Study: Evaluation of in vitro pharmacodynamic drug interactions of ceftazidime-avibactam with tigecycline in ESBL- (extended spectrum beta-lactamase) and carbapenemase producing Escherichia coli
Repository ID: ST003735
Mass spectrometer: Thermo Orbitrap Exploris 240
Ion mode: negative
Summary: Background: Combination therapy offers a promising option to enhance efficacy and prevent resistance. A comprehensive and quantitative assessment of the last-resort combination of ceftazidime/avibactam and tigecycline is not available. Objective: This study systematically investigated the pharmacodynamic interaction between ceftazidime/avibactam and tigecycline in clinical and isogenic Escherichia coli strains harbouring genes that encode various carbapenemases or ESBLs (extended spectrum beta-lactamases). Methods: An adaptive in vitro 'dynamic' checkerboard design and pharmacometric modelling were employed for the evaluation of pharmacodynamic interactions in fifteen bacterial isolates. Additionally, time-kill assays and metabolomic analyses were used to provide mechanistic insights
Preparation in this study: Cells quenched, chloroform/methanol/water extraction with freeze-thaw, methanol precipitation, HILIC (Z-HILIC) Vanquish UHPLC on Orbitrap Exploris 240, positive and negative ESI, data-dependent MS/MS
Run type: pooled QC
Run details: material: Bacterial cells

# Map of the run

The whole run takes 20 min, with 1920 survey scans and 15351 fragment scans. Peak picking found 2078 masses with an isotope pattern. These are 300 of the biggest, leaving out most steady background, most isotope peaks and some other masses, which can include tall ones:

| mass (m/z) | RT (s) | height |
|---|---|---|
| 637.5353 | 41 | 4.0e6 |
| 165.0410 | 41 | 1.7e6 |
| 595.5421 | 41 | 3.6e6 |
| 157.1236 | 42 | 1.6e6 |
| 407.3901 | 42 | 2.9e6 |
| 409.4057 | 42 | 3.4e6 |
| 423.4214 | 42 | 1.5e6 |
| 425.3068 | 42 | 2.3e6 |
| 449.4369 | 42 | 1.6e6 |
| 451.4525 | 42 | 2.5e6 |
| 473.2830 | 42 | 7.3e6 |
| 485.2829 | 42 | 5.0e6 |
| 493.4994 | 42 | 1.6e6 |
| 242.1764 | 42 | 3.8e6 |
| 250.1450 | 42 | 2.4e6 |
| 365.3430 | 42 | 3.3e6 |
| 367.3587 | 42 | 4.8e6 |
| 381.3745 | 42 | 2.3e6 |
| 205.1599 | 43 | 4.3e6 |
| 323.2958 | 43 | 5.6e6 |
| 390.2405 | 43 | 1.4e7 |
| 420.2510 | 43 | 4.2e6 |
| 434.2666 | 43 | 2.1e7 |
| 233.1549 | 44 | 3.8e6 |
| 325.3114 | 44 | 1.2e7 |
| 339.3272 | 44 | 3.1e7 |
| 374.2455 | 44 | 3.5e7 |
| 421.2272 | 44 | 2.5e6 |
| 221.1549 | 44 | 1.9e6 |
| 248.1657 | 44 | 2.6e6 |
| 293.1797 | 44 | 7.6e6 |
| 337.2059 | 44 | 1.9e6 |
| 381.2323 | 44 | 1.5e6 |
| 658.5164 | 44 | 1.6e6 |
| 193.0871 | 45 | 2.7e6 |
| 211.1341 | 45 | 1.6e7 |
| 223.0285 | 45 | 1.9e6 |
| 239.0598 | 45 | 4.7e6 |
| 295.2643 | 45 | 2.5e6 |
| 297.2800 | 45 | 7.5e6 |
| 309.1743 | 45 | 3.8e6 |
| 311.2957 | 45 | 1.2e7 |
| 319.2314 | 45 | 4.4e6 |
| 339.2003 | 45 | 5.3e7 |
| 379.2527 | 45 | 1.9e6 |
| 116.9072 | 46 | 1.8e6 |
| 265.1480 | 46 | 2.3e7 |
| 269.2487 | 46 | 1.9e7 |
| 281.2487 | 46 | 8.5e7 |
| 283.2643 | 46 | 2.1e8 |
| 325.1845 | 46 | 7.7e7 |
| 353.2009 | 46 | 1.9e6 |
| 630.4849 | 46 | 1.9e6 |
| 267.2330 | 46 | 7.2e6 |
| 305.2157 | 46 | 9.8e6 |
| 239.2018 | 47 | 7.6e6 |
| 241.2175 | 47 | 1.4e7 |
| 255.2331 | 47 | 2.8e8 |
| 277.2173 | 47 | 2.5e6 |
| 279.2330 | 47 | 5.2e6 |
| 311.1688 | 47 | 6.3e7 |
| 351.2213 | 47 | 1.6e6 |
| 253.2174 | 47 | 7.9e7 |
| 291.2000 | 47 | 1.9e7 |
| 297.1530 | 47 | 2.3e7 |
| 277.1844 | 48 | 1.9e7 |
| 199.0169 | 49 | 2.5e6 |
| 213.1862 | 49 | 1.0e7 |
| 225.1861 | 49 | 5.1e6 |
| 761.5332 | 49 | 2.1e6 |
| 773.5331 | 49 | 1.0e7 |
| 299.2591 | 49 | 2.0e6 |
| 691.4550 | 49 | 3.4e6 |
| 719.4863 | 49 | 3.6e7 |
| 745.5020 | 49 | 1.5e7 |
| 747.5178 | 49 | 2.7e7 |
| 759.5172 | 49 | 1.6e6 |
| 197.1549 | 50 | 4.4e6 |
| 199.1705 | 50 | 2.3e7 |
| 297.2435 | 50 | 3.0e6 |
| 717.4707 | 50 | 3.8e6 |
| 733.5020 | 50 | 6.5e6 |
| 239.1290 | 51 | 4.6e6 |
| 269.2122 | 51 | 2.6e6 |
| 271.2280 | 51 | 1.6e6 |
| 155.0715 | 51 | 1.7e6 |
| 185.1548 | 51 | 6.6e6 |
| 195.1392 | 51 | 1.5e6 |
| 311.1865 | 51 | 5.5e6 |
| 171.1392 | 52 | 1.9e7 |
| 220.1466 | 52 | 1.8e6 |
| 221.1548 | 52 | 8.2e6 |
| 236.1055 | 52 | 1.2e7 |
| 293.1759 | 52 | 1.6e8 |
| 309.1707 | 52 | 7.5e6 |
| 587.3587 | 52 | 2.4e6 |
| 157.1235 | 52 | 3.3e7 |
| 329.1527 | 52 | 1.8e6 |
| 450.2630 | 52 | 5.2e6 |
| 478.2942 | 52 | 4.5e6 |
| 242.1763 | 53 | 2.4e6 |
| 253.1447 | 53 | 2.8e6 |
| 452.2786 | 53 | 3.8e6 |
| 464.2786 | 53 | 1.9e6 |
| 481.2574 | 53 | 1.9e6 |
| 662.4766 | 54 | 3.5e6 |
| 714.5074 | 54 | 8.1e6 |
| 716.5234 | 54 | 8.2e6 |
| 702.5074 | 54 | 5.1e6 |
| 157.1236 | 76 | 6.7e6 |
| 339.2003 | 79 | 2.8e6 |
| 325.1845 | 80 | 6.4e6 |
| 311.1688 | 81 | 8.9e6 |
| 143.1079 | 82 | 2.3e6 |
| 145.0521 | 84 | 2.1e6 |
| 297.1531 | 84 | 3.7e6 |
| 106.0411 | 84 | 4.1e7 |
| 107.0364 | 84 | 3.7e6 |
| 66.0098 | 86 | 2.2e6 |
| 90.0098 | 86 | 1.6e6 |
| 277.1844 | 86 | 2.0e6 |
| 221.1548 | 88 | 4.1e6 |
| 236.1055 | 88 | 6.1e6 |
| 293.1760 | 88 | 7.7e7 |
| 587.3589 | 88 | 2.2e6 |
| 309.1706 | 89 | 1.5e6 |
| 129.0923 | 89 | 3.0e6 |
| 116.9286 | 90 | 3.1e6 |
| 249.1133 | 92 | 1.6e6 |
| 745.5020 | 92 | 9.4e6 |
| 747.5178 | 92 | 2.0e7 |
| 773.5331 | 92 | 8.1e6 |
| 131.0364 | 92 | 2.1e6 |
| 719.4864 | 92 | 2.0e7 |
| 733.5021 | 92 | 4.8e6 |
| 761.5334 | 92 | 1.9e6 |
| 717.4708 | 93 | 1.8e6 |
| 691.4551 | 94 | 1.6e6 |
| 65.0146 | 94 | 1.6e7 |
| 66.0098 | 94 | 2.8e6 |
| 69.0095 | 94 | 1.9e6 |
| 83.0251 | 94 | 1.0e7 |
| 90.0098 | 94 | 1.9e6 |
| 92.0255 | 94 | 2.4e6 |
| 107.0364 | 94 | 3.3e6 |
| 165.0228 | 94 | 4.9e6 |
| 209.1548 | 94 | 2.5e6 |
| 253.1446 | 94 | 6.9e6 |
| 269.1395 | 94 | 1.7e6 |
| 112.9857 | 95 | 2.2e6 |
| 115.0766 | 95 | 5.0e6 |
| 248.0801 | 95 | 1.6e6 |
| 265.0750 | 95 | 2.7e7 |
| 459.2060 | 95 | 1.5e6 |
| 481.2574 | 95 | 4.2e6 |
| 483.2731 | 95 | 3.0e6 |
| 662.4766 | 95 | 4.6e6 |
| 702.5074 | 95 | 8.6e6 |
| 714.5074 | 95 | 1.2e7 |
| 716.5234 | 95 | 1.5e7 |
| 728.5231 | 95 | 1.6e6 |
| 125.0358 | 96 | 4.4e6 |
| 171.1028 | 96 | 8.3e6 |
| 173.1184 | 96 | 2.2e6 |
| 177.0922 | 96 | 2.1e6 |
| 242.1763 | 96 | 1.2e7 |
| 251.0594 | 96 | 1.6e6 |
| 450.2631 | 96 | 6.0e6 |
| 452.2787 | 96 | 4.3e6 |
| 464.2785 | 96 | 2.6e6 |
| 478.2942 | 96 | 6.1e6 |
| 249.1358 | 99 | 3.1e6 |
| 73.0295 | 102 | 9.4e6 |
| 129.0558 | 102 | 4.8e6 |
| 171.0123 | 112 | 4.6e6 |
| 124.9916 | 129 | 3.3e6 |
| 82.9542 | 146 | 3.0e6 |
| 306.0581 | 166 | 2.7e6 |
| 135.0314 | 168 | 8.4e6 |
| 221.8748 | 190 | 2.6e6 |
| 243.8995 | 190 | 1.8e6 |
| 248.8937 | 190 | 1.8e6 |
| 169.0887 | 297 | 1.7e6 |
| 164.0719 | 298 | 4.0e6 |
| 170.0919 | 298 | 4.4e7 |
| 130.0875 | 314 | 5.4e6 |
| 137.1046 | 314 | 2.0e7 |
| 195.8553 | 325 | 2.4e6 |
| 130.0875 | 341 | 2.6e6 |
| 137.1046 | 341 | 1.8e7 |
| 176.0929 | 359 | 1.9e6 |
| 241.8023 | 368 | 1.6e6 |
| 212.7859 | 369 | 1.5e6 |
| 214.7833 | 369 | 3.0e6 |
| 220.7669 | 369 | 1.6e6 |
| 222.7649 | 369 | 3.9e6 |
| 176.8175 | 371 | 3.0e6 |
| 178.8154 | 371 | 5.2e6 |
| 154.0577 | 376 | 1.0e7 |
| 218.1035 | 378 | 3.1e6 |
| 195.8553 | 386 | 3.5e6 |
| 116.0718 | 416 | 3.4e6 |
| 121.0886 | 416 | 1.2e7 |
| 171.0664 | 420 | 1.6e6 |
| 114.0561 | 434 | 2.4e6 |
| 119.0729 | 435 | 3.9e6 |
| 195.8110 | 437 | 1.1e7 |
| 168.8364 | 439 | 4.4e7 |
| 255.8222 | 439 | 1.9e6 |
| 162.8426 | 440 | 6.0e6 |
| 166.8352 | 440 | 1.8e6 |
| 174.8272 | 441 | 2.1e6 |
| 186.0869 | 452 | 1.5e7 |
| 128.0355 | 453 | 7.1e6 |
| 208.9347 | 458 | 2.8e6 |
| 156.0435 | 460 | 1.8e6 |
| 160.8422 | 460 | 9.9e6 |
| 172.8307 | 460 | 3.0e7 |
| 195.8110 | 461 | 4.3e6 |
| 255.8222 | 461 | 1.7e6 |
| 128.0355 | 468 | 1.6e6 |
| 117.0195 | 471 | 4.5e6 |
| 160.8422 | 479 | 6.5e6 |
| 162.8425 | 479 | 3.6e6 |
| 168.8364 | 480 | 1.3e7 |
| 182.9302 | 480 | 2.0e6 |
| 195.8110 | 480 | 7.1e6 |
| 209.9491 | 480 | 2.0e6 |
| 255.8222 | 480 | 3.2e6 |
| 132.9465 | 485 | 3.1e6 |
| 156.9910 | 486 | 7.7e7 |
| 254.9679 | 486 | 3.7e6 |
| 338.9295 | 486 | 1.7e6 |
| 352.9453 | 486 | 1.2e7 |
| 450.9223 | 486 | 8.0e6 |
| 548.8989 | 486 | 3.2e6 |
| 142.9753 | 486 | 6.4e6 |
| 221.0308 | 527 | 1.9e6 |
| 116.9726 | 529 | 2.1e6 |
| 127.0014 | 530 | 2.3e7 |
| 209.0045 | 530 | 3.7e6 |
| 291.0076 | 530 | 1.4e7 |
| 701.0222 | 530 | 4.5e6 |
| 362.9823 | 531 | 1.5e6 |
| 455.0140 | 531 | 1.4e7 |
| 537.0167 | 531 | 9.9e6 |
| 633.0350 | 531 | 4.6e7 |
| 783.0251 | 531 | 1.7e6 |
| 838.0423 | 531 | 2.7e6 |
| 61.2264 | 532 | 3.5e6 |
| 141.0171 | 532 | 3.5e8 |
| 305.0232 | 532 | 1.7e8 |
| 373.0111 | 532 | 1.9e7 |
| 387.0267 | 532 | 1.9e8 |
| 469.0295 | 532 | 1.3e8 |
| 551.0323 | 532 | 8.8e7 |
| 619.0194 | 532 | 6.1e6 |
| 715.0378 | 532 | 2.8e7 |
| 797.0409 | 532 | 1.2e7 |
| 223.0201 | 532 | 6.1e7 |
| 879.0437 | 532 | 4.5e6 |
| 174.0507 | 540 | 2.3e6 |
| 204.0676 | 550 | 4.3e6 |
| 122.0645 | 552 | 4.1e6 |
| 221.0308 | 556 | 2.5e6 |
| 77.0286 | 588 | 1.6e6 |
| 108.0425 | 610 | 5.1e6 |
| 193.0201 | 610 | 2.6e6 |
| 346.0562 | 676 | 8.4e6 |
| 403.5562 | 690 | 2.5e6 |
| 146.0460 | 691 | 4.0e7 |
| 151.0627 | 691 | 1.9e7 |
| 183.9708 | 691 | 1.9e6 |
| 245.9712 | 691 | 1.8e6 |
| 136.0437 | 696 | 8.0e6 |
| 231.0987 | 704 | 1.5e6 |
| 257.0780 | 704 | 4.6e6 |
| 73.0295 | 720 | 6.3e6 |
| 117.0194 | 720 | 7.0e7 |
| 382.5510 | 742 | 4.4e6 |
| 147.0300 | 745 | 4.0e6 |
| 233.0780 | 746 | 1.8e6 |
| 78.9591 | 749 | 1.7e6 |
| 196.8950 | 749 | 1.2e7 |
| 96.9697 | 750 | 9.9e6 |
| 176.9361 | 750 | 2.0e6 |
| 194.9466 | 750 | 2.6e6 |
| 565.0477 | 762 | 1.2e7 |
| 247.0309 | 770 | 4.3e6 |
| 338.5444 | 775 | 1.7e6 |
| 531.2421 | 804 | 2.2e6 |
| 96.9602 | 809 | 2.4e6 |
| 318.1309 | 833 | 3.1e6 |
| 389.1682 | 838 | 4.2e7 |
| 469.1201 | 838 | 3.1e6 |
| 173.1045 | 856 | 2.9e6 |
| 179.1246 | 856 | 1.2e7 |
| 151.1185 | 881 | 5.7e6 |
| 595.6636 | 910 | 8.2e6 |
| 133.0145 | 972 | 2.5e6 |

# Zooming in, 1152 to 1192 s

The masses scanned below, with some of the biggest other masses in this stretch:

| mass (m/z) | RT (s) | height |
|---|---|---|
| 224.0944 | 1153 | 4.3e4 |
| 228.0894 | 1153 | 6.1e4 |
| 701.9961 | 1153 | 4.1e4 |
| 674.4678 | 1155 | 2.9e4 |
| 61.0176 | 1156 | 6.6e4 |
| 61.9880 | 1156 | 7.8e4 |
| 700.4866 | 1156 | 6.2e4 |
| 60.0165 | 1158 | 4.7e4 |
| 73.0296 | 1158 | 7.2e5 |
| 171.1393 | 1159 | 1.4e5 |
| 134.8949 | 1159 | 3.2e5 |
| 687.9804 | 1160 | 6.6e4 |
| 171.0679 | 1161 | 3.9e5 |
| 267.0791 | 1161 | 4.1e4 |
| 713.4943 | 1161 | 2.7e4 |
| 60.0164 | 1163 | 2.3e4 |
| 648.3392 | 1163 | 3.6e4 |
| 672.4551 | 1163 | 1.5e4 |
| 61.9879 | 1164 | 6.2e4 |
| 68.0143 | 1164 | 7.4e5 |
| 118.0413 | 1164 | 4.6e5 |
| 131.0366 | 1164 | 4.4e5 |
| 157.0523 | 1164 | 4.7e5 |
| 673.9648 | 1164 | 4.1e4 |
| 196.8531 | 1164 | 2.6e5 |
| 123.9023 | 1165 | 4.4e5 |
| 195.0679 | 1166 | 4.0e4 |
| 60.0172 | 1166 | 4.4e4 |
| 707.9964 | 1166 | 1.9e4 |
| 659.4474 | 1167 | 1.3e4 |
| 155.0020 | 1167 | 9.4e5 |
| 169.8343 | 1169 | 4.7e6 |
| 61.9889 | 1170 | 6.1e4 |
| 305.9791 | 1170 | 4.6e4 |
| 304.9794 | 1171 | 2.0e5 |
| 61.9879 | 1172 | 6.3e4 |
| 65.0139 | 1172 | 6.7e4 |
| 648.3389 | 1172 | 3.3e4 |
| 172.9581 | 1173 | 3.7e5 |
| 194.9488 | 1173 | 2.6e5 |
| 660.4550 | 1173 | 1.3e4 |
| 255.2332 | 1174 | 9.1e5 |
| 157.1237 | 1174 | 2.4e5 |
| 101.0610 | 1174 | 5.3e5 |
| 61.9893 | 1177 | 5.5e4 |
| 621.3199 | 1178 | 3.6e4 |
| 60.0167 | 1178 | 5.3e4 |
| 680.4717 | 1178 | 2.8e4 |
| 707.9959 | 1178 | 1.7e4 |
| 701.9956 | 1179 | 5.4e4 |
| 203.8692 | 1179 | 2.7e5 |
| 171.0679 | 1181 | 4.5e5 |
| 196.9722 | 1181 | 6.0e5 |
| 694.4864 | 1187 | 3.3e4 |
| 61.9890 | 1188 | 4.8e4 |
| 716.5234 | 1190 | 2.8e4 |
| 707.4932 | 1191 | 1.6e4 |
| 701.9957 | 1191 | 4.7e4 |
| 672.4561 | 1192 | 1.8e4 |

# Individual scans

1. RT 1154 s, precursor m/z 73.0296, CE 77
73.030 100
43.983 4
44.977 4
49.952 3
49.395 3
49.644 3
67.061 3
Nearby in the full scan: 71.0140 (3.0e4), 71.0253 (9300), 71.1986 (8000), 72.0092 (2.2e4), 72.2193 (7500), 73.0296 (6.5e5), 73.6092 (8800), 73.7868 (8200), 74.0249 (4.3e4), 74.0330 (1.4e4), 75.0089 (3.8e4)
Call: Best ion formula, uncertain: C3H5O2-.

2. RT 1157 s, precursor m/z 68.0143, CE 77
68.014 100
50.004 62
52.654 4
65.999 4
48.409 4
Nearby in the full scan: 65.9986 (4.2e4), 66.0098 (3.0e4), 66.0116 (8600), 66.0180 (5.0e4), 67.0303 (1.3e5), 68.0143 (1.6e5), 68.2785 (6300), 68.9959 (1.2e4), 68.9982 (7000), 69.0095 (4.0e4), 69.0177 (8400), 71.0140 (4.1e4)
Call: Ion C3H2NO-, likely [M-H]- of C3H3NO; structure open. This scan alone may not settle the call. Estimated probability 0.83.
Peaks: 68.014 C3H2NO- (precursor); 50.004 C3N- (loss of H2O)

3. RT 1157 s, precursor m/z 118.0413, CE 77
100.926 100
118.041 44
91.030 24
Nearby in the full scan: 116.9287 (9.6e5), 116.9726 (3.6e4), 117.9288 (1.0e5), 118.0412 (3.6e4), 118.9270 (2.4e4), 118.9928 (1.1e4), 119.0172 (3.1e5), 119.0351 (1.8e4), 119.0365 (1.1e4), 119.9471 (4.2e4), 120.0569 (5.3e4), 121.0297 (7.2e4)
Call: Best ion formula, uncertain: C6H4N3-. The spectrum may be mixed.

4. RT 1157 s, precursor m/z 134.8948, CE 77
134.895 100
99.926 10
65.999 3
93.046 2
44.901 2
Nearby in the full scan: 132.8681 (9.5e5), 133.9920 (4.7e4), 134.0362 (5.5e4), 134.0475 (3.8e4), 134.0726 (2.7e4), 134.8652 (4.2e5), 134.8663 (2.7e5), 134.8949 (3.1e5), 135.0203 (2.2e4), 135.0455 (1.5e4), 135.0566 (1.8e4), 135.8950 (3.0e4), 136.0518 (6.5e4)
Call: Reads as inorganic or metal-containing ion. This scan alone may not settle the call. Estimated probability 0.78. The spectrum may be mixed.

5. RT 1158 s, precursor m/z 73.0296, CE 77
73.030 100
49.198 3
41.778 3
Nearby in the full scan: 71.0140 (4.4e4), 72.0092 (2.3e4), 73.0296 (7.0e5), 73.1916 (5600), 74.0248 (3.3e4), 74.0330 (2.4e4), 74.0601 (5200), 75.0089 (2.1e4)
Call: Best ion formula, uncertain: C3H5O2-. This scan alone may not settle the call.

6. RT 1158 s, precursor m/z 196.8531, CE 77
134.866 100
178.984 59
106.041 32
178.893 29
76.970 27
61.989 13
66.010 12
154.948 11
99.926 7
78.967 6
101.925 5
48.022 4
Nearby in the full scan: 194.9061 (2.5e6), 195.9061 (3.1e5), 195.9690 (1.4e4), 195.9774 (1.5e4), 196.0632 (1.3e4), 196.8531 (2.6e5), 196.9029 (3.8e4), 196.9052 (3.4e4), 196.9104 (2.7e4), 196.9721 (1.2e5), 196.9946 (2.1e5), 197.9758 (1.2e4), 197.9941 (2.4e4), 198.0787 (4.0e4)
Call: Reads as inorganic or metal-containing ion. Estimated probability 0.80. The spectrum may be mixed.

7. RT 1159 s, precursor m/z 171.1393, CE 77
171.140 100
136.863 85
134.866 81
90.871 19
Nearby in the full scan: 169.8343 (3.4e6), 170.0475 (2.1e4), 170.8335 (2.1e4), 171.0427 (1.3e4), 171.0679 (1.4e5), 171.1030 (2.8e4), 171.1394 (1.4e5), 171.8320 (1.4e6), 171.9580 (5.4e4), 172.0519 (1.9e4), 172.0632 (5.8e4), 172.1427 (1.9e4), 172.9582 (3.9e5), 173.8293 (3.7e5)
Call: The ion is C10H19O2-. Much of the strong signal is not assigned to this ion. The spectrum may be mixed.

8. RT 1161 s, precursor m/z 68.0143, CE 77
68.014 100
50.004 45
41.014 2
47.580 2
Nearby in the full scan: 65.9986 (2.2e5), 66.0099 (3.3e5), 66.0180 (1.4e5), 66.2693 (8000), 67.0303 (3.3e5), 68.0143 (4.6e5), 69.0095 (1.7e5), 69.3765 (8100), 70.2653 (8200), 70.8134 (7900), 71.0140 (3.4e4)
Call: Ion C3H2NO-, likely [M-H]- of C3H3NO; structure open. Estimated probability 0.97.
Peaks: 68.014 C3H2NO- (precursor); 50.004 C3N- (loss of H2O)

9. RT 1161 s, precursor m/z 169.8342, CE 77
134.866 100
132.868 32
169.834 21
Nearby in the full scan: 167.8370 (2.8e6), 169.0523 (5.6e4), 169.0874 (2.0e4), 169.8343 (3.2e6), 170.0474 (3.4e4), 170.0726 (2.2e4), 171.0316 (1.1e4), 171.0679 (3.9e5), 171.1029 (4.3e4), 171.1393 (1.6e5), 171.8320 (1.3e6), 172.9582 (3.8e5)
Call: Reads as inorganic or metal-containing ion. This scan alone may not settle the call. Estimated probability 0.78.

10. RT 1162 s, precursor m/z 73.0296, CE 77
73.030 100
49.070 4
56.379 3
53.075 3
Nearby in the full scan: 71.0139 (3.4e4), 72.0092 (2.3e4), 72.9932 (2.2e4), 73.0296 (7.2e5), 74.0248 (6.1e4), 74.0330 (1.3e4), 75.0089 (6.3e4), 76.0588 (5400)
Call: The ion is C3H5O2-. This scan alone may not settle the call.

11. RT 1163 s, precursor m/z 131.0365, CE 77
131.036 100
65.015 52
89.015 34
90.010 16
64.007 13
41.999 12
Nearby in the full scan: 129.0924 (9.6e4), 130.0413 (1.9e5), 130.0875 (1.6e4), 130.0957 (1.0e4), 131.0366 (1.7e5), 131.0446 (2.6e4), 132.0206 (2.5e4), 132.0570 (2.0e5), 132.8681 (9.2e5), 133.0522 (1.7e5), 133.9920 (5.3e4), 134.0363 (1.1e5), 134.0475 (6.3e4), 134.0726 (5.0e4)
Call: The ion is C6H3N4-. Estimated probability 1.00. Likely class: Organonitrogen compounds.
Peaks: 131.036 C6H3N4- (precursor); 90.010 C4N3- (loss of C2H3N); 65.015 C3HN2- (loss of C3H2N2); 64.007 C3N2-•

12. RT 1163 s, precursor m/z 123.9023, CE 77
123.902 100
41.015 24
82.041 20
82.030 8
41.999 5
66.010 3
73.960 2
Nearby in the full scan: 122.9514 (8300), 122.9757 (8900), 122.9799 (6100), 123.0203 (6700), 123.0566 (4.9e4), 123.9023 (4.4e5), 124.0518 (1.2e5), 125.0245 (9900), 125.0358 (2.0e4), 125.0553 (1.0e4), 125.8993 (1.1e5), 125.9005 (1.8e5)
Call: Not annotated.

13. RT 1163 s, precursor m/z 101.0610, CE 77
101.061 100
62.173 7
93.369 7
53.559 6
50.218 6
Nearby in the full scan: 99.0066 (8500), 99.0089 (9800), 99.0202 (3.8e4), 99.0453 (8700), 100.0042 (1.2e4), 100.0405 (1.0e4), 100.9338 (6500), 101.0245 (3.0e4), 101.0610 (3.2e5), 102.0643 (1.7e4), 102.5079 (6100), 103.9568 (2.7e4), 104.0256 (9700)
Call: The ion is C5H9O2-. This scan alone may not settle the call.

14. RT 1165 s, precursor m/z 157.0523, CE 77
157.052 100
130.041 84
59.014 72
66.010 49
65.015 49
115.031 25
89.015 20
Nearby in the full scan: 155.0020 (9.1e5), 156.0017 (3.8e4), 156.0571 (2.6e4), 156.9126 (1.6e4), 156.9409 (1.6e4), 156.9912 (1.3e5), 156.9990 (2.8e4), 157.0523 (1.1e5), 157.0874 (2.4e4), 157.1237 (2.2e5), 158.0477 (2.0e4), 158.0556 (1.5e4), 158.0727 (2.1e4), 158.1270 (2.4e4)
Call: Ion C8H5N4-, likely [M-H]- of C8H6N4; structure open. Estimated probability 0.91.
Peaks: 157.052 C8H5N4- (precursor); 130.041 C7H4N3- (loss of HCN); 65.015 C3HN2- (loss of C5H4N2)
Ranked candidates for C8H6N4 [M-H]-: [3-(cyanoamino)phenyl]cyanamide, N#CNc1cccc(NC#N)c1 (0.06); [2-(cyanoamino)phenyl]cyanamide, N#CNc1ccccc1NC#N (0.06); quinoxaline-2,3-diimine, N=C1N=c2ccccc2=NC1=N (0.05); [4-(cyanoamino)phenyl]cyanamide, N#CNc1ccc(NC#N)cc1 (0.04); not listed (0.79)

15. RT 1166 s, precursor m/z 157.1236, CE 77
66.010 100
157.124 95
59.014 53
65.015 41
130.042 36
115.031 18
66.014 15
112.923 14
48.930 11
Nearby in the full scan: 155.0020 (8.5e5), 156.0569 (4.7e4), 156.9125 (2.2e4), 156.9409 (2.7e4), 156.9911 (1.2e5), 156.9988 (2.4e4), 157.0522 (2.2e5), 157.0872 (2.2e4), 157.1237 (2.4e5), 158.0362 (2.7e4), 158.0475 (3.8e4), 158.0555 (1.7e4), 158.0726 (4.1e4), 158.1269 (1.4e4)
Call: Ion C9H17O2-, likely [M-H]- of C9H18O2; structure open. The spectrum may be mixed.

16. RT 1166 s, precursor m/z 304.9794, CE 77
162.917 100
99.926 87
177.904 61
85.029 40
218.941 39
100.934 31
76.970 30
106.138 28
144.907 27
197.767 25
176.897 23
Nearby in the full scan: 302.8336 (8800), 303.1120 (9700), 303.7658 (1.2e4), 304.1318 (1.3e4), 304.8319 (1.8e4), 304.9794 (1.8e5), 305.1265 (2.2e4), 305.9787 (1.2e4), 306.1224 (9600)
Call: Reads as inorganic or metal-containing ion. Estimated probability 0.80.

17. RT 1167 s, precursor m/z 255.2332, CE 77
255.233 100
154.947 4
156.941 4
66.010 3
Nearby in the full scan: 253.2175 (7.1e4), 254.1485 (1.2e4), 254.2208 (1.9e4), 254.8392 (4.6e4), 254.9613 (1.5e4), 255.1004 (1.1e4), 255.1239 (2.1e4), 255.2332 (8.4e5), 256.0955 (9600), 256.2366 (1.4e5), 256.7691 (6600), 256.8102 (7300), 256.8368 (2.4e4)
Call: Best ion formula, uncertain: C16H31O2-.

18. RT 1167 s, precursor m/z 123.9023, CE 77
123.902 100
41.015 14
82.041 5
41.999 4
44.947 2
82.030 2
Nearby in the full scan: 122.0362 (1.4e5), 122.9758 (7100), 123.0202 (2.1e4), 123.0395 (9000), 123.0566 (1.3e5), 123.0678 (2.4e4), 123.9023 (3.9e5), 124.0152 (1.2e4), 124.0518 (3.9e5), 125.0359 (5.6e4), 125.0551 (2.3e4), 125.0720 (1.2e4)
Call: Not annotated. The spectrum may be mixed.

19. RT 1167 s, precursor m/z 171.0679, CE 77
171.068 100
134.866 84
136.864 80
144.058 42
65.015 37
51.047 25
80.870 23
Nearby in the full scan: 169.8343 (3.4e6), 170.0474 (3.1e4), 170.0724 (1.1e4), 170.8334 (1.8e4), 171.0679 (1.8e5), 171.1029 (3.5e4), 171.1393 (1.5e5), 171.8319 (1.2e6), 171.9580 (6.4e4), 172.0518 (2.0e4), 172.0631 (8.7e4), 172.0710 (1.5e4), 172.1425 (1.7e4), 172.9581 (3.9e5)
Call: The ion is C9H7N4-. This scan alone may not settle the call. The spectrum may be mixed.

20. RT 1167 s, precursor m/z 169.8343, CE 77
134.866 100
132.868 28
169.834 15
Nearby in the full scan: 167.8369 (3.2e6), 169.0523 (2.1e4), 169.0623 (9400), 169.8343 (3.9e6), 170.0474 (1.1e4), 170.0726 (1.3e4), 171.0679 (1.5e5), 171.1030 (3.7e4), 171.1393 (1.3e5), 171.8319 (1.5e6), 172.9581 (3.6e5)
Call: Reads as inorganic or metal-containing ion. This scan alone may not settle the call. Estimated probability 0.78.

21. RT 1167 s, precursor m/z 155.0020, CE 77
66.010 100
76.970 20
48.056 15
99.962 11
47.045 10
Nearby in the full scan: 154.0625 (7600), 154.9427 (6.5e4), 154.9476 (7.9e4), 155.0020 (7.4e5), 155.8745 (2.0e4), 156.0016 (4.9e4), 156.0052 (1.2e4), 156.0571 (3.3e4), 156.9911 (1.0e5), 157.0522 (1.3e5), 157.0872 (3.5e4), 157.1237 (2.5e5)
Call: Best ion formula, uncertain: C3H7O5S-. This scan alone may not settle the call. Much of the strong signal is not assigned to this ion.

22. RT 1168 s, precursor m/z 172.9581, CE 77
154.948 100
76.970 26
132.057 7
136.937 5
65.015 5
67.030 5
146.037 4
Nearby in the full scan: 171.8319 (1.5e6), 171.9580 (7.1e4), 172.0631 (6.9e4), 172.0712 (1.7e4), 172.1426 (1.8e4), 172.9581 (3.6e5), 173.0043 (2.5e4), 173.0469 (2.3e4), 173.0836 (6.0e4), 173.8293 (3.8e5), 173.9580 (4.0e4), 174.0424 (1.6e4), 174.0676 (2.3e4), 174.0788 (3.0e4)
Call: Best ion formula, uncertain: C2H5O5S2-. This scan alone may not settle the call. Estimated probability 0.70.
Peaks: 154.948 C2H3O4S2- (loss of H2O); 136.937 C2HO3S2- (loss of 2 H2O); 76.970 CHO2S- (loss of CH4O3S)

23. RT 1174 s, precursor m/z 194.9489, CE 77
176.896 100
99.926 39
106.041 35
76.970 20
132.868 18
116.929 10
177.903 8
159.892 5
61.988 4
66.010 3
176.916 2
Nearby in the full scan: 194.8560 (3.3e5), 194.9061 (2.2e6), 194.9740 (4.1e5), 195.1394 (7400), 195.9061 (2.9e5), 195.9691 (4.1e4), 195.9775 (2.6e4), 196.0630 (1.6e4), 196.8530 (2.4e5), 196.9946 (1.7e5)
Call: Reads as inorganic or metal-containing ion. Estimated probability 0.80. The spectrum may be mixed.

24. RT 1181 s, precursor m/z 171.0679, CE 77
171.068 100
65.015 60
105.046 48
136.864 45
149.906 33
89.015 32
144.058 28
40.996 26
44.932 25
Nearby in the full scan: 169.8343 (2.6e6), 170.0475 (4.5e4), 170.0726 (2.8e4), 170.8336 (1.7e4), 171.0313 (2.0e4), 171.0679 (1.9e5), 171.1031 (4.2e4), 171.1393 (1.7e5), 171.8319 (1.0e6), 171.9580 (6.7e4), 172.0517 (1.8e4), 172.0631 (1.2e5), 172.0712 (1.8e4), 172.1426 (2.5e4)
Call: Ion C9H7N4-, likely [M-H]- of C9H8N4; structure open. Estimated probability 0.91.
Peaks: 171.068 C9H7N4- (precursor); 144.058 C8H6N3- (loss of HCN); 105.046 C6H5N2- (loss of C3H2N2); 65.015 C3HN2- (loss of C6H6N2)
Ranked candidates for C9H8N4 [M-H]-: 2,2-dimethylpropane-1,1,3,3-tetracarbonitrile, CC(C)(C(C#N)C#N)C(C#N)C#N (0.07); 2-ethylpropane-1,1,3,3-tetracarbonitrile, CCC(C(C#N)C#N)C(C#N)C#N (0.07); 2-amino-4,6-dimethylpyridine-3,5-dicarbonitrile, Cc1nc(N)c(C#N)c(C)c1C#N (0.06); 3,3-bis(cyanomethyl)pentanedinitrile, N#CCC(CC#N)(CC#N)CC#N (0.03); not listed (0.77)

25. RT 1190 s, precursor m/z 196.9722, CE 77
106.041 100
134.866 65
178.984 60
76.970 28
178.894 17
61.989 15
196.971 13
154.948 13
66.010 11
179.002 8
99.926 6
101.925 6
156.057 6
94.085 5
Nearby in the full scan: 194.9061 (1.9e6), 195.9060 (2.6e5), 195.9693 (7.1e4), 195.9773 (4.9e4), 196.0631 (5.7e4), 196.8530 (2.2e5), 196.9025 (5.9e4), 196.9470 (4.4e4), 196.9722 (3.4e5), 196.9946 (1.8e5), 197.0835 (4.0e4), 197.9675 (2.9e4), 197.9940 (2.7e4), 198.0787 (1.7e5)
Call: Reads as inorganic or metal-containing ion. Estimated probability 0.80. The spectrum may be mixed.

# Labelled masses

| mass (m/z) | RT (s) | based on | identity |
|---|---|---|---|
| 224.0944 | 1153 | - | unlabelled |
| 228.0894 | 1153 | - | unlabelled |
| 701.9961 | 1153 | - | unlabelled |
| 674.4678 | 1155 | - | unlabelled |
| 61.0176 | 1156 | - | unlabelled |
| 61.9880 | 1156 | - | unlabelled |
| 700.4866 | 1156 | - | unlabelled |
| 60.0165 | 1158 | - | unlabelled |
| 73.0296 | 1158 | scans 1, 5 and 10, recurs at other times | tentatively C3H5O2- (perhaps background, or a peak's tail) |
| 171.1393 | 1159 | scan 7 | probably C10H19O2- (the spectrum may be mixed) |
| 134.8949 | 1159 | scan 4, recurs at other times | probably an inorganic or metal-containing ion (perhaps background, or a peak's tail) |
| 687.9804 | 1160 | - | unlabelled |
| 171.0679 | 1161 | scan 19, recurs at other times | probably C9H7N4- (the spectrum may be mixed) (perhaps background, or a peak's tail) |
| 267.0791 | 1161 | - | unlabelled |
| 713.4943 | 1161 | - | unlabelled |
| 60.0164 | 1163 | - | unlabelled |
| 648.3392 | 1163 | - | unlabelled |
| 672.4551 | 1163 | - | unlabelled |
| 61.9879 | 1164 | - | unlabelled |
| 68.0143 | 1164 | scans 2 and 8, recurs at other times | probably C3H3NO [M-H]- (perhaps background, or a peak's tail) |
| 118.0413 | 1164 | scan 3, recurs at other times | tentatively C6H4N3- (the spectrum may be mixed) (perhaps background, or a peak's tail) |
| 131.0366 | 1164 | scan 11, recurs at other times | C6H3N4- (perhaps background, or a peak's tail) |
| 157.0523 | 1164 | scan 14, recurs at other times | probably C8H6N4 [M-H]- (perhaps background, or a peak's tail) |
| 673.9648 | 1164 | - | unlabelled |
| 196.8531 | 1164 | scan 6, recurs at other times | probably an inorganic or metal-containing ion (perhaps background, or a peak's tail) |
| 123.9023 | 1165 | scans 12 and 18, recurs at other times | unlabelled (perhaps background, or a peak's tail) |
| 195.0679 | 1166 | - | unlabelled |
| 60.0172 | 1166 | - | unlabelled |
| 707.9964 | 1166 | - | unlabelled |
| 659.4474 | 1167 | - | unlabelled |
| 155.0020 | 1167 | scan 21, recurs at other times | tentatively C3H7O5S- (the spectrum may be mixed) (perhaps background, or a peak's tail) |
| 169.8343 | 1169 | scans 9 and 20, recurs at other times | probably an inorganic or metal-containing ion (perhaps background, or a peak's tail) |
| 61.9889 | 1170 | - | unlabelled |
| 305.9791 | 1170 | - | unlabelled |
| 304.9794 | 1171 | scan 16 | probably an inorganic or metal-containing ion |
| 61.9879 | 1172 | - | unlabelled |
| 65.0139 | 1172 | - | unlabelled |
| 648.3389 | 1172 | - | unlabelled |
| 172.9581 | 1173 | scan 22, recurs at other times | tentatively C2H5O5S2- (perhaps background, or a peak's tail) |
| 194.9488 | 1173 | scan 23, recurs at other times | probably an inorganic or metal-containing ion (perhaps background, or a peak's tail) |
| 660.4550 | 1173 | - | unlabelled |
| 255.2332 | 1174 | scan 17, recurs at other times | tentatively C16H31O2- (perhaps background, or a peak's tail) |
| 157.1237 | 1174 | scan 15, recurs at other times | probably C9H18O2 [M-H]- (the spectrum may be mixed) (perhaps background, or a peak's tail) |
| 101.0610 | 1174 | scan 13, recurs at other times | probably C5H9O2- (perhaps background, or a peak's tail) |
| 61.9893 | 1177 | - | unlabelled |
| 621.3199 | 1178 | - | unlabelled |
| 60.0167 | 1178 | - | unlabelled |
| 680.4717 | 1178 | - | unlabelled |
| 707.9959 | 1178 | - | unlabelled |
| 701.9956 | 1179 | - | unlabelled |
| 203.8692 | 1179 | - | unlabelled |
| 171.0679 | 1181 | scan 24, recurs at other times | probably C9H8N4 [M-H]- (perhaps background, or a peak's tail) |
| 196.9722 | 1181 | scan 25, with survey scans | probably an isotope peak of 194.9740 |
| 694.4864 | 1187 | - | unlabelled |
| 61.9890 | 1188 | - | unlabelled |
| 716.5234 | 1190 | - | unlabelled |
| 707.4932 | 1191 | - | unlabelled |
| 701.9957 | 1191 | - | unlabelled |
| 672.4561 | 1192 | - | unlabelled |